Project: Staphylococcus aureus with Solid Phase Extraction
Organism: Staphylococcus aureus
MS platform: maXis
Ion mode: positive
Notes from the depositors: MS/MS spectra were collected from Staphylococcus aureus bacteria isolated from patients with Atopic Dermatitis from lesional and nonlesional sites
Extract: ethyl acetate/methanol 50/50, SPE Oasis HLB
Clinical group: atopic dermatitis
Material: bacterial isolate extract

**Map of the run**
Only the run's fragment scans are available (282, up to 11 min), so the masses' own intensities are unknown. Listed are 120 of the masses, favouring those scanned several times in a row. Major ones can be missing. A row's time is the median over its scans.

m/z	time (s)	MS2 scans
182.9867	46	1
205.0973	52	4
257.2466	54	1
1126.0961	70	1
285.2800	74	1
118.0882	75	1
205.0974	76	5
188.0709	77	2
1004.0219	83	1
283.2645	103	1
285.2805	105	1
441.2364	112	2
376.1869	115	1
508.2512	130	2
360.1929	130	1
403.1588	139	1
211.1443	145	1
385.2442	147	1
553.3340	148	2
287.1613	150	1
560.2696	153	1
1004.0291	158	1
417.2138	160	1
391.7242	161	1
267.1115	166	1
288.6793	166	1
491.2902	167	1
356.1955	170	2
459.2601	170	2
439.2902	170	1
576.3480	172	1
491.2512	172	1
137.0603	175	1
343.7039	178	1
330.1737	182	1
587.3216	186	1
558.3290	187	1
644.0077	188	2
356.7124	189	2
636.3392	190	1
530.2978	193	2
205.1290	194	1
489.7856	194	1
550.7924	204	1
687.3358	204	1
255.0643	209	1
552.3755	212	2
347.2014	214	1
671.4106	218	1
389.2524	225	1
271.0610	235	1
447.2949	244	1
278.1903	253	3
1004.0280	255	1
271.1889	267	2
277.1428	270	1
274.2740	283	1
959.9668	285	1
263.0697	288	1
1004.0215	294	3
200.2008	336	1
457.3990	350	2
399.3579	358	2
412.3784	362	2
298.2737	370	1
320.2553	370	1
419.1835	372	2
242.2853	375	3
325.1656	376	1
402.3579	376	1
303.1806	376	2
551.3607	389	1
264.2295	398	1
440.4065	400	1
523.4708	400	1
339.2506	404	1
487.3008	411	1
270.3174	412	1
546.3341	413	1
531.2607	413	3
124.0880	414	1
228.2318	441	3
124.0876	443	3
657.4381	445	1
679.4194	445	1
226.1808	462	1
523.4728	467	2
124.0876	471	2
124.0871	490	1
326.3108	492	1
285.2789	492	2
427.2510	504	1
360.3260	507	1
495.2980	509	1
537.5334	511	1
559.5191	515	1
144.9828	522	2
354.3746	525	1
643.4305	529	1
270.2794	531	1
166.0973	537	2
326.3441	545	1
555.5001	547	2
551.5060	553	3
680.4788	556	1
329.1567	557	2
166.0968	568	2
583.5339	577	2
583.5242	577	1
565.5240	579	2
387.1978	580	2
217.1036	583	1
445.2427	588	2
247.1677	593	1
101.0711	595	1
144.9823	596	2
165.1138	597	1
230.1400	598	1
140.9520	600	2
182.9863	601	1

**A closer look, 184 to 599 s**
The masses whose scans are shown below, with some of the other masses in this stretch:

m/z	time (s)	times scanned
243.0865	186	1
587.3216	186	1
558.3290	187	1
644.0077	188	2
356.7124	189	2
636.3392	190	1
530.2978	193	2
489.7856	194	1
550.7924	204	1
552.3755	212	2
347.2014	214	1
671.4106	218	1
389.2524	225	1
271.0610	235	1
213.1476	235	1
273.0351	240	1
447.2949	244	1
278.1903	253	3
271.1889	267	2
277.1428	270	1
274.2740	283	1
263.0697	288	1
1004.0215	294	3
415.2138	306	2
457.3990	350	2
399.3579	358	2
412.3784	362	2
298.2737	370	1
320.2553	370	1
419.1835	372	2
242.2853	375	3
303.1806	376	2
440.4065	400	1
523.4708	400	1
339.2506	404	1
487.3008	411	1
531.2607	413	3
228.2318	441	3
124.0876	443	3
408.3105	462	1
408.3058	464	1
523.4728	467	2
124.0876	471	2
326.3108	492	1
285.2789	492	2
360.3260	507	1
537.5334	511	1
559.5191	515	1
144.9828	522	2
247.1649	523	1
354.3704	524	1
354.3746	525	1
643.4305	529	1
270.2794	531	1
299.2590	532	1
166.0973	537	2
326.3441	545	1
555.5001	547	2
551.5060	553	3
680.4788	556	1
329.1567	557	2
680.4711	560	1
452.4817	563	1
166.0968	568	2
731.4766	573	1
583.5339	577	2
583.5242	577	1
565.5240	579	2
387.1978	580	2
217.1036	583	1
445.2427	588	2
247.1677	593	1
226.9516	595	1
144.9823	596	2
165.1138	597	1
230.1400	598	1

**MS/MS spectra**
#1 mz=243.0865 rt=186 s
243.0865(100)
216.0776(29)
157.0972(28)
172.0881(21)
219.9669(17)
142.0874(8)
[M+H]+ of C12H10N4O2, probably lumichrome, Cc1cc2nc3[nH]c(=O)[nH]c(=O)c3nc2cc1C.

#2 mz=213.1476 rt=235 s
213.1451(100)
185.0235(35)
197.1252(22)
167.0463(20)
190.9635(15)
Best ion formula, uncertain: C12H21O3+. Another ion of the same compound would help confirm this.

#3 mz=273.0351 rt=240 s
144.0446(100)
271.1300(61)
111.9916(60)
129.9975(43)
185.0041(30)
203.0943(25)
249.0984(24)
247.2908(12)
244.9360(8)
[M+H]+ of C13H8N2O3S; best candidate, uncertain: Indolokine A5, O=C(O)c1csc(C(=O)c2c[nH]c3ccccc23)n1. A better scan would help confirm this.
Ranked candidates for C13H8N2O3S [M+H]+: 0.53 Indolokine A5, O=C(O)c1csc(C(=O)c2c[nH]c3ccccc23)n1; 0.47 none of these

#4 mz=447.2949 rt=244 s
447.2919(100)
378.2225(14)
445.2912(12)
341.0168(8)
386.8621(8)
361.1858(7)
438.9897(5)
Best ion formula, uncertain: C21H44NaO8+. Another ion of the same compound would help confirm this.

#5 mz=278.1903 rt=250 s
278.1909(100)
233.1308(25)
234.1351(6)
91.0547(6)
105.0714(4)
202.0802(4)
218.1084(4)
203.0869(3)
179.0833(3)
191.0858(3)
Precursor loses C2H7N to 233.1308. Ion formula C20H24N+; adduct and structure open. A better scan would help confirm this.

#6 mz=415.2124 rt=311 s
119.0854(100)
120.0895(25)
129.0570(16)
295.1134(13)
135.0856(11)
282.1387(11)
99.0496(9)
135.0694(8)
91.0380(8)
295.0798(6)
Best ion formula, uncertain: C24H31O6+.

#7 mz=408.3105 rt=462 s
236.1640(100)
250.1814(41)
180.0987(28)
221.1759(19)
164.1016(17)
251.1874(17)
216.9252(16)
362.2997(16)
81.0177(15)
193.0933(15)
Best ion formula, uncertain: C24H42NO4+.

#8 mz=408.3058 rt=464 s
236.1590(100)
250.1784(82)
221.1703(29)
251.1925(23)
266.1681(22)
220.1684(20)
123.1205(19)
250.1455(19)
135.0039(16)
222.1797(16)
Best ion formula, uncertain: C24H42NO4+. A better scan would help confirm this. Much of the strong signal is not assigned to this ion.

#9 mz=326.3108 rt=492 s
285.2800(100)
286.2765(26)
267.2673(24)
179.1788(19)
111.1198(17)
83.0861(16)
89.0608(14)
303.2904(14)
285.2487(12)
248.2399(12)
Fragments with one fitting formula: 89.0608 C4H9O2+, 83.0861 C6H11+. Formula: undetermined. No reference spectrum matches.

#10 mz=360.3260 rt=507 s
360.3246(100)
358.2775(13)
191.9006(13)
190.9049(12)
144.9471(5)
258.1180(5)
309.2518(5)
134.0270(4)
Best ion formula, uncertain: C22H43NNaO+. Another ion of the same compound would help confirm this.

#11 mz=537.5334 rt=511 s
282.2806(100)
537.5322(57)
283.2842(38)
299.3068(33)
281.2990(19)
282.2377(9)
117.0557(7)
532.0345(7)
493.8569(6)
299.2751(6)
Tentatively N-[2-(hexadecanoylamino)ethyl]hexadecanamide, CCCCCCCCCCCCCCCC(=O)NCCNC(=O)CCCCCCCCCCCCCCC or a related isomer (C34H68N2O2, [M+H]+). Likely class: Fatty Acyls.

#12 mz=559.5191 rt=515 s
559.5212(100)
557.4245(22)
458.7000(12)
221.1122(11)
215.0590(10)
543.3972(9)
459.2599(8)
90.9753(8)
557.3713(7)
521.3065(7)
Appears at about the same time as scan 11, and the two masses fit one molecule, C34H68N2O2, as [M+H]+ there and [M+Na]+ here. So this ion is probably C34H68N2NaO2+.

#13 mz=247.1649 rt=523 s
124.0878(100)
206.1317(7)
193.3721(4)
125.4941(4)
Ion formula C12H19N6+; adduct and structure open. A better scan would help confirm this.

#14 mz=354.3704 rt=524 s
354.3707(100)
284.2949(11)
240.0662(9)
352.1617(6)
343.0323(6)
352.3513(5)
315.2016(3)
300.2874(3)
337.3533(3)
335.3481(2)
Best ion formula, uncertain: C23H48NO+. A better scan would help confirm this.

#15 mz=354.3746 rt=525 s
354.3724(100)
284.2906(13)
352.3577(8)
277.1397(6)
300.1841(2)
Best ion formula, uncertain: C23H48NO+. A better scan would help confirm this.

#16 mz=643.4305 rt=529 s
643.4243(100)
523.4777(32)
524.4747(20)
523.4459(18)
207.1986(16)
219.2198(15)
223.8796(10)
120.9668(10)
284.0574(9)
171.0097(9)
Best ion formula, uncertain: C33H65NaO8P+.

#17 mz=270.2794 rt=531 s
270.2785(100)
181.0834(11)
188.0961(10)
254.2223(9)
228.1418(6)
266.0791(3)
Best ion formula, uncertain: C17H36NO+. May be an in-source fragment.

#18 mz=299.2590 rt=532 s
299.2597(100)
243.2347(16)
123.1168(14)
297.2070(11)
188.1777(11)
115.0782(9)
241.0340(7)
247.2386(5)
Best ion formula, uncertain: C18H35O3+. A better scan would help confirm this.

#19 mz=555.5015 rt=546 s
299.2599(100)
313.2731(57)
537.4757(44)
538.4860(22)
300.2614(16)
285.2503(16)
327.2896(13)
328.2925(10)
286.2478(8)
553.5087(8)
Best ion formula, uncertain: C34H67O5+.

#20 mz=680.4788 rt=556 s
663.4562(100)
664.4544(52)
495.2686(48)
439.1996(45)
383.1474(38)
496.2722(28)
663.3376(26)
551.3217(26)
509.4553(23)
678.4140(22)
Precursor loses NH3 to 663.4562. [M+NH4]+ of C42H63O4P, probably Tris(2,4-di-tert-butylphenyl)phosphate, CC(C)(C)c1ccc(OP(=O)(Oc2ccc(C(C)(C)C)cc2C(C)(C)C)Oc2ccc(C(C)(C)C)cc2C(C)(C)C)c(C(C)(C)C)c1.
Ranked candidates for C42H63O4P [M+NH4]+: 0.82 Tris(2,4-di-tert-butylphenyl)phosphate, CC(C)(C)c1ccc(OP(=O)(Oc2ccc(C(C)(C)C)cc2C(C)(C)C)Oc2ccc(C(C)(C)C)cc2C(C)(C)C)c(C(C)(C)C)c1; 0.18 none of these

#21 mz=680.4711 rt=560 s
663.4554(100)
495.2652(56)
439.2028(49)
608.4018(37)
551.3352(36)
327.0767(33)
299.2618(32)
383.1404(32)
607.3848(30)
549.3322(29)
Best ion formula, uncertain: C42H67NO4P+. A better scan would help confirm this.

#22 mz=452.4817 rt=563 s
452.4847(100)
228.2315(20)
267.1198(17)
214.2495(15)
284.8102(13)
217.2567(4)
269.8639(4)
Best ion formula, uncertain: C30H62NO+. A better scan would help confirm this.

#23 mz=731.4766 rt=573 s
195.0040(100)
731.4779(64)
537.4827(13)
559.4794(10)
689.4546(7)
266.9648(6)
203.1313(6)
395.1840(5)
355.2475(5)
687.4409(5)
Best ion formula, uncertain: C37H73NaO10P+.

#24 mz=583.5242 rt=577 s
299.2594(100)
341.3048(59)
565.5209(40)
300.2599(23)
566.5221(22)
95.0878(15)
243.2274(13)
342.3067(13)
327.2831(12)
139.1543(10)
C36H71O5+; most likely C36H70O5 as [M+H]+. No structure assigned. A better scan would help confirm this.

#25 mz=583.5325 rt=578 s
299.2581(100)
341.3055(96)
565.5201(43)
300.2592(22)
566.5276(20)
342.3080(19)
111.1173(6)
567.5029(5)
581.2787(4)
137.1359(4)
Precursor loses H2O to 565.5201. Best ion formula, uncertain: C36H71O5+.

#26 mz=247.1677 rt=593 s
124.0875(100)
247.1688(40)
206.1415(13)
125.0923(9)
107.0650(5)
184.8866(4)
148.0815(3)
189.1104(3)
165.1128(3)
Best ion formula, uncertain: C16H23O2+.

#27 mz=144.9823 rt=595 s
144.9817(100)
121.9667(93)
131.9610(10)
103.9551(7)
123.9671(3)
Best ion formula, uncertain: C5H2N2NaS+. A better scan would help confirm this. Much of the strong signal is not assigned to this ion.

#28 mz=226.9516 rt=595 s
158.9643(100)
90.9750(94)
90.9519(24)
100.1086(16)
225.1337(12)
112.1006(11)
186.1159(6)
Likely salt cluster ion.

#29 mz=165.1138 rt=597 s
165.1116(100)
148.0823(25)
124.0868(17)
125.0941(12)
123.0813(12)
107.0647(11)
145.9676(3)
Ion formula C8H13N4+; adduct and structure open. A better scan would help confirm this.

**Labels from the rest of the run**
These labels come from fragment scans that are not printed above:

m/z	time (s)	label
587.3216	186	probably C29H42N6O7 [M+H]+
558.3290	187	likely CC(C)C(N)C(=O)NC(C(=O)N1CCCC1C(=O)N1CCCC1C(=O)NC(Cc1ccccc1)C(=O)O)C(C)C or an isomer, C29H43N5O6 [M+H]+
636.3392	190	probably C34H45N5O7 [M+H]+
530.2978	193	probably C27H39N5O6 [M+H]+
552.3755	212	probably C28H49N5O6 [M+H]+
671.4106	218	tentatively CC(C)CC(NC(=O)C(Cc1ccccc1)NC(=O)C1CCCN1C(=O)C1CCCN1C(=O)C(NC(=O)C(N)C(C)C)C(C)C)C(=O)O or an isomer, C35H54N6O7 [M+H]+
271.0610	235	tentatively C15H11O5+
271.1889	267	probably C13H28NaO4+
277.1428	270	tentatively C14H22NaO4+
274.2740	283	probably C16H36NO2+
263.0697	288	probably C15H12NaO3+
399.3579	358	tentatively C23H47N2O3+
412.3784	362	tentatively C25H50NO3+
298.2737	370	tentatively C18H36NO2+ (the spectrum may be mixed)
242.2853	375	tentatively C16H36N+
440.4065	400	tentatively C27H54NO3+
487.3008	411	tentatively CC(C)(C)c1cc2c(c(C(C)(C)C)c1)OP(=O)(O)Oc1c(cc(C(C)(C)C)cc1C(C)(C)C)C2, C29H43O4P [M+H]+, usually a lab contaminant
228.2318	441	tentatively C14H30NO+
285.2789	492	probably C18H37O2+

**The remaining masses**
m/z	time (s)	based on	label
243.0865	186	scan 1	likely lumichrome, C12H10N4O2 [M+H]+
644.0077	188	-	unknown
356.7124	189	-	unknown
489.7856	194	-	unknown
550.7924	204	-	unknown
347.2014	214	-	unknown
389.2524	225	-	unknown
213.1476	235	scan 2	tentatively C12H21O3+
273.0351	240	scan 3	tentatively Indolokine A5, C13H8N2O3S [M+H]+
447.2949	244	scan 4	tentatively C21H44NaO8+
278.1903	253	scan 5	probably C20H24N+
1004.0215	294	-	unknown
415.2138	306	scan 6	tentatively C24H31O6+
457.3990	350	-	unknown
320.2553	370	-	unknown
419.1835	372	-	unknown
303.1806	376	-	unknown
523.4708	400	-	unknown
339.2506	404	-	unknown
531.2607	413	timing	probably [M+2Na-H]+ of the molecule that gives 487.3008 (C29H43O4P), usually a lab contaminant
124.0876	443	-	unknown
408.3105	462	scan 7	tentatively C24H42NO4+
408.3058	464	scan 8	tentatively C24H42NO4+ (the spectrum may be mixed)
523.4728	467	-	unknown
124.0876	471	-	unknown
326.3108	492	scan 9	unknown
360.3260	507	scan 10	tentatively C22H43NNaO+
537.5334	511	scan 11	tentatively N-[2-(hexadecanoylamino)ethyl]hexadecanamide or an isomer, C34H68N2O2 [M+H]+, usually a lab contaminant
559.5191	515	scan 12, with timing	probably [M+Na]+ of the molecule that gives 537.5334 (tentatively N-[2-(hexadecanoylamino)ethyl]hexadecanamide or an isomer), usually a lab contaminant
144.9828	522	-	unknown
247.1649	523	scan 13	probably C12H19N6+
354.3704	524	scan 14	tentatively C23H48NO+
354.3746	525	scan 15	tentatively C23H48NO+
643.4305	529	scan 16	tentatively C33H65NaO8P+
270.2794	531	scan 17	tentatively C17H36NO+
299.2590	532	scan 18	tentatively C18H35O3+
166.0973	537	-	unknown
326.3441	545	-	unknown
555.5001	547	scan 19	tentatively C34H67O5+
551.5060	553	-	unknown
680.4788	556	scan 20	likely Tris(2,4-di-tert-butylphenyl)phosphate, C42H63O4P [M+NH4]+, usually a lab contaminant
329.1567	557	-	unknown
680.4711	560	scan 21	tentatively C42H67NO4P+
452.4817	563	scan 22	tentatively C30H62NO+
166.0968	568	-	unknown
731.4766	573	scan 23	tentatively C37H73NaO10P+
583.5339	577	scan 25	tentatively C36H71O5+
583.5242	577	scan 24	probably C36H70O5 [M+H]+
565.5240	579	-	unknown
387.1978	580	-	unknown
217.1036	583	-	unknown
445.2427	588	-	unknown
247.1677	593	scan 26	tentatively C16H23O2+
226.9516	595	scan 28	probably a salt cluster ion
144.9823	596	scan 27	tentatively C5H2N2NaS+ (the spectrum may be mixed)
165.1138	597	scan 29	probably C8H13N4+
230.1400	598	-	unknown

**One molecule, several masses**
- At 411 s, 2 masses probably come from one molecule, tentatively CC(C)(C)c1cc2c(c(C(C)(C)C)c1)OP(=O)(O)Oc1c(cc(C(C)(C)C)cc1C(C)(C)C)C2 (C29H43O4P), usually a lab contaminant: 487.3008 [M+H]+ and 531.2607 [M+2Na-H]+.
- At 511 s, 2 masses probably come from one molecule, tentatively N-[2-(hexadecanoylamino)ethyl]hexadecanamide or an isomer (C34H68N2O2), usually a lab contaminant: 537.5334 [M+H]+ and 559.5191 [M+Na]+.